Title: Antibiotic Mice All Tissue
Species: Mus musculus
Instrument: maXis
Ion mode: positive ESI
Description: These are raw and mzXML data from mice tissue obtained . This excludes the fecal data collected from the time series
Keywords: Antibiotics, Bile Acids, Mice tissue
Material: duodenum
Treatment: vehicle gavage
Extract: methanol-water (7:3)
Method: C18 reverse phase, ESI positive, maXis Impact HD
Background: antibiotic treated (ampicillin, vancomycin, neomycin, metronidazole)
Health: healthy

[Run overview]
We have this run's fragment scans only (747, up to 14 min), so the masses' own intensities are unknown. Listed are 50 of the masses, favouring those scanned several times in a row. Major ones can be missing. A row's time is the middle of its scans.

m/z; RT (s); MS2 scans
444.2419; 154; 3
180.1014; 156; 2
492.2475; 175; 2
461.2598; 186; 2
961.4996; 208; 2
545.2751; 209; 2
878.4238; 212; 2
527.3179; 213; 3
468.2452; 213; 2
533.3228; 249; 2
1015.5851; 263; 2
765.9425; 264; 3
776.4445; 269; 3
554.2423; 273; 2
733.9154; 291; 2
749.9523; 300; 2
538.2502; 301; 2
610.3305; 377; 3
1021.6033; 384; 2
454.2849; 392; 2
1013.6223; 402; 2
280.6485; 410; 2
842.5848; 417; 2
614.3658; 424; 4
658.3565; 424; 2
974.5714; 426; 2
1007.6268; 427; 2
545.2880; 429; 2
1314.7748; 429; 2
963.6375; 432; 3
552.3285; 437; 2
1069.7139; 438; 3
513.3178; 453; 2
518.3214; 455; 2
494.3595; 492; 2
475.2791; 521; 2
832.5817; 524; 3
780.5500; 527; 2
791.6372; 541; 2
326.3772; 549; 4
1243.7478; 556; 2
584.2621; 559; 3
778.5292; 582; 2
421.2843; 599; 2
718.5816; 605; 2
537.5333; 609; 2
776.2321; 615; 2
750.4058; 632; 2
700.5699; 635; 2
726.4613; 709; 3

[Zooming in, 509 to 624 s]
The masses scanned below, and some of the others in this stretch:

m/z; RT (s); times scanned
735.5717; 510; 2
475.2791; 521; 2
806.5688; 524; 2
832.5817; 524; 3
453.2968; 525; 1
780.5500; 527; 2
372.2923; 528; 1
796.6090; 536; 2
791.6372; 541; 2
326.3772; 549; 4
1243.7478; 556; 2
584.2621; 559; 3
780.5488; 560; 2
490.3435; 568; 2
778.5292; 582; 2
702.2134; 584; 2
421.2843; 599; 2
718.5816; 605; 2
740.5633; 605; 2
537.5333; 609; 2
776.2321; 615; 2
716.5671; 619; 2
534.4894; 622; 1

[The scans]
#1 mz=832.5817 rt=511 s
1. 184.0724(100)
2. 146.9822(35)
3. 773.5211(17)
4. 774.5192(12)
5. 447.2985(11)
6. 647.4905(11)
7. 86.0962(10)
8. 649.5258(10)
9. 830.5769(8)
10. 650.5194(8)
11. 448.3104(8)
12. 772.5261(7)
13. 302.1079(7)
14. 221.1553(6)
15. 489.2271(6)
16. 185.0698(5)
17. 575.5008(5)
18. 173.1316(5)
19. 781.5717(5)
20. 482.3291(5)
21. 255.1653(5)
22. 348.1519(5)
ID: Probably PC 40:7, C48H82NO8P, as [M+H]+. This scan alone may not settle the call. Estimated probability 0.75.
Peaks: 86.0962 C5H12N+; 173.1316 C13H17+; 184.0724 C5H15NO4P+; 447.2985 C27H44O3P+; 575.5008 C37H67O4+; 772.5261 C45H75NO7P+ loss of C3H8O

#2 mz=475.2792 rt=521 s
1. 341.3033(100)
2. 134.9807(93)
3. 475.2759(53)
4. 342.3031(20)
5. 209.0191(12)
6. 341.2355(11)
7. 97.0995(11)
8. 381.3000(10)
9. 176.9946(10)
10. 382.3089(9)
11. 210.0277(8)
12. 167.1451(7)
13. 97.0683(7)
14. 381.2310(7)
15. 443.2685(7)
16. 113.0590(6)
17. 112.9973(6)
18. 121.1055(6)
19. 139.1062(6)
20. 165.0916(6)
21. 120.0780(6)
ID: [M+Na]+ of C22H45O7P; a weak lead is CCCCCCCCCCCCCCCCCC(=O)OCC(O)COP(=O)(O)OC or something close to it. Estimated probability 0.56. Likely class: Glycerophospholipids.
Peaks: 97.0995 C7H13+; 113.0590 C6H9O2+; 134.9807 CH5NaO4P+; 165.0916 C10H13O2+; 341.3033 C21H41O3+; 475.2759 precursor

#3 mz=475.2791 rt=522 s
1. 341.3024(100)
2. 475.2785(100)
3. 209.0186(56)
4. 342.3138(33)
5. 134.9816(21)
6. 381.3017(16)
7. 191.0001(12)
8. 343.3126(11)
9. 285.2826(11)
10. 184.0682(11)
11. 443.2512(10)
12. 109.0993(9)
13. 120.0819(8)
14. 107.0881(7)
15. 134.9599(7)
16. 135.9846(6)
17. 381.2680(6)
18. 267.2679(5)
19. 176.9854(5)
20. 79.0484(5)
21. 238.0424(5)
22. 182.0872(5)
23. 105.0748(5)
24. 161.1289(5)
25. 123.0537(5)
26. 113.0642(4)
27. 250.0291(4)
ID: [M+Na]+ of C22H45O7P; a weak lead is CCCCCCCCCCCCCCCCCC(=O)OCC(O)COP(=O)(O)OC or something close to it. Estimated probability 0.67.
Peaks: 134.9816 CH5NaO4P+; 267.2679 C18H35O+; 341.3024 C21H41O3+; 443.2512 C21H41NaO6P+ loss of CH4O; 475.2785 precursor

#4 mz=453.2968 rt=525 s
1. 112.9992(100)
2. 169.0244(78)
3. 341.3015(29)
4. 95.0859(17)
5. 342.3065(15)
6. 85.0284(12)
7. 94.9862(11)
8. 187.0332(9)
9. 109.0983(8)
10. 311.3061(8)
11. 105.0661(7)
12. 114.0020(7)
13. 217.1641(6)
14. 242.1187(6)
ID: Elutes with scan 2, and together they fit one molecule, C22H45O7P, as [M+Na]+ there and [M+H]+ here. [M+H]+ of C22H45O7P; a weak lead is CCCCCCCCCCCCCCCCCC(=O)OCC(O)COP(=O)(O)OC or something close to it. Estimated probability 0.65.
Peaks: 85.0284 C4H5O2+; 95.0859 C7H11+; 112.9992 CH6O4P+; 169.0244 C4H10O5P+; 341.3015 C21H41O3+

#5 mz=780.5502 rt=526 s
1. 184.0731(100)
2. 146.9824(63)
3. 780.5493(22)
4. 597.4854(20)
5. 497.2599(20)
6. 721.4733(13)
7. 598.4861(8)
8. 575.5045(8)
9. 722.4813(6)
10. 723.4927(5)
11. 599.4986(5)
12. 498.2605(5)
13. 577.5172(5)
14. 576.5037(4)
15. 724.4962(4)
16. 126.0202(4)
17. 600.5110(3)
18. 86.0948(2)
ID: Tentative composition C42H80NNaO8P+. Estimated probability 0.62. Likely class: Glycerophospholipids.
Peaks: 497.2599 C24H43NaO7P+; 721.4733 C39H71NaO8P+ loss of C3H9N; 723.4927 C39H73NaO8P+ loss of C3H7N; 780.5493 precursor

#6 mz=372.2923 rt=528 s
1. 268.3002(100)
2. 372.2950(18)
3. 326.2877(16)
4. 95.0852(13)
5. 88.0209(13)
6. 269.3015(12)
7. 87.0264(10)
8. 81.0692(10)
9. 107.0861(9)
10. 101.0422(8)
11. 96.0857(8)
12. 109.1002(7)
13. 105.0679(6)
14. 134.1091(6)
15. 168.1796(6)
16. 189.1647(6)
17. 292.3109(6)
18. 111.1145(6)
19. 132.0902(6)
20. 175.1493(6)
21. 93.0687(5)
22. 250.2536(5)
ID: Tentative composition C21H42NO2S+. Estimated probability 0.56.
Peaks: 81.0692 C6H9+; 87.0264 C4H7S+; 88.0209 C3H6NS+; 93.0687 C7H9+; 95.0852 C7H11+; 101.0422 C5H9S+; 107.0861 C8H11+; 109.1002 C8H13+; 189.1647 C14H21+; 250.2536 C17H32N+; 268.3002 C18H38N+; 326.2877 C20H40NS+ loss of CH2O2; 372.2950 precursor
Ranked candidates for C21H41NO2S [M+H]+: 2-(octadec-9-enylamino)-3-sulfanylpropanoic acid, CCCCCCCCC=CCCCCCCCCNC(CS)C(=O)O, p=13%; other, p=87%

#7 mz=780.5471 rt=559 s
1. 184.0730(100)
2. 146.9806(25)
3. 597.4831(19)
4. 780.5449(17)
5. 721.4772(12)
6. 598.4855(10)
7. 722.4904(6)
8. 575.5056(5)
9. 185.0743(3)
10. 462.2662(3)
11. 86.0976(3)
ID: Tentative composition C42H80NNaO8P+. Estimated probability 0.62. Likely class: Glycerophospholipids.
Peaks: 146.9806 C2H5NaO4P+; 721.4772 C39H71NaO8P+ loss of C3H9N; 780.5449 precursor

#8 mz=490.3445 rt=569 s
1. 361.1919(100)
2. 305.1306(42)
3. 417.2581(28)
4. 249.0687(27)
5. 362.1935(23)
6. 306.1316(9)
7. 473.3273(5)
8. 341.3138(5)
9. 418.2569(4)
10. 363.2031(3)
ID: Tentative composition C29H49NO3P+. Estimated probability 0.52.
Peaks: 305.1306 C17H22O3P+; 361.1919 C21H30O3P+
Ranked candidates for C29H45O3P [M+NH4]+: CC(C)(C)c1ccc(OP(C)(=O)Oc2ccc(C(C)(C)C)cc2C(C)(C)C)c(C(C)(C)C)c1, p=24%; bis(2,4-ditert-butylphenyl) methyl phosphite, COP(Oc1ccc(C(C)(C)C)cc1C(C)(C)C)Oc1ccc(C(C)(C)C)cc1C(C)(C)C, p=7%; other, p=69%

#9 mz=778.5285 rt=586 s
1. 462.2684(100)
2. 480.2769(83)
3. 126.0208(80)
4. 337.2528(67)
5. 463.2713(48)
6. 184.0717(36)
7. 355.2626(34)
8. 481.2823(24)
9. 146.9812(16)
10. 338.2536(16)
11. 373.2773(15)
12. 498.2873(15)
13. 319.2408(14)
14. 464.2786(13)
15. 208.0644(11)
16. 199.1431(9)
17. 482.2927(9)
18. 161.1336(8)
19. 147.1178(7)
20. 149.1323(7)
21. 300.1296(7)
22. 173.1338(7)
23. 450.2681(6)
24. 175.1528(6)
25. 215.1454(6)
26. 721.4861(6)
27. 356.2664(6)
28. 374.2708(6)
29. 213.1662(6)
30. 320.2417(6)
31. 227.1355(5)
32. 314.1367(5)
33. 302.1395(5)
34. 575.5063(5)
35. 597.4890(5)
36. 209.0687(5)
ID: Tentative composition C42H78NNaO8P+. This ion alone may not settle the call. Estimated probability 0.52.
Peaks: 146.9812 C2H5NaO4P+; 149.1323 C11H17+; 337.2528 C24H33O+; 464.2786 C22H43NO7P+; 597.4890 C39H65O4+

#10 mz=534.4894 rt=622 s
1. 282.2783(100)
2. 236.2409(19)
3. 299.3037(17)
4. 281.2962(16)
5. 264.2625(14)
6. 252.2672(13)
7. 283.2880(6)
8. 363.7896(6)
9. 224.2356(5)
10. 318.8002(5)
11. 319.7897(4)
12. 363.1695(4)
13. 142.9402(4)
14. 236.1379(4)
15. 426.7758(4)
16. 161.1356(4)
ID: Tentative composition C34H64NO3+. Estimated probability 0.66.
Peaks: 224.2356 C15H30N+; 252.2672 C17H34N+; 282.2783 C18H36NO+

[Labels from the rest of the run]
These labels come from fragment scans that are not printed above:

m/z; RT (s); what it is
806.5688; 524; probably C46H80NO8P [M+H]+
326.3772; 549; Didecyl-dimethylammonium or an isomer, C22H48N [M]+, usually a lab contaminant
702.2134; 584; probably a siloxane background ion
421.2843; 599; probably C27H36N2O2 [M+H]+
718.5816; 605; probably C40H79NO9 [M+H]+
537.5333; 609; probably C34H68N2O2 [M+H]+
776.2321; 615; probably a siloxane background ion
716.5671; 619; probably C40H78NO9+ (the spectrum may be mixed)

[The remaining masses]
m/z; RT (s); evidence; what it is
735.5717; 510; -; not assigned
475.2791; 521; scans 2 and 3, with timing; probably [M+Na]+ of the molecule that gives 453.2968 (tentatively CCCCCCCCCCCCCCCCCC(=O)OCC(O)COP(=O)(O)OC or an isomer)
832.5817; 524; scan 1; likely PC 40:7, C48H82NO8P [M+H]+
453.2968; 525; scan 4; tentatively CCCCCCCCCCCCCCCCCC(=O)OCC(O)COP(=O)(O)OC or an isomer, C22H45O7P [M+H]+
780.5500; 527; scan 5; tentatively C42H80NNaO8P+
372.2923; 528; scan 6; tentatively C21H42NO2S+
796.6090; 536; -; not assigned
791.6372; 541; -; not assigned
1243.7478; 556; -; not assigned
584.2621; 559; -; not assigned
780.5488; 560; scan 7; tentatively C42H80NNaO8P+
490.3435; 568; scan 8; tentatively C29H49NO3P+
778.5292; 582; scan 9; tentatively C42H78NNaO8P+
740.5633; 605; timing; probably [M+Na]+ of the molecule that gives 718.5816 (C40H79NO9)
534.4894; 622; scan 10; tentatively C34H64NO3+

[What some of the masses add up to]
- At 525 s, 2 masses probably come from one molecule, tentatively CCCCCCCCCCCCCCCCCC(=O)OCC(O)COP(=O)(O)OC or an isomer (C22H45O7P): 453.2968 [M+H]+ and 475.2791 [M+Na]+.
- At 605 s, 2 masses probably come from one molecule, C40H79NO9: 718.5816 [M+H]+ and 740.5633 [M+Na]+.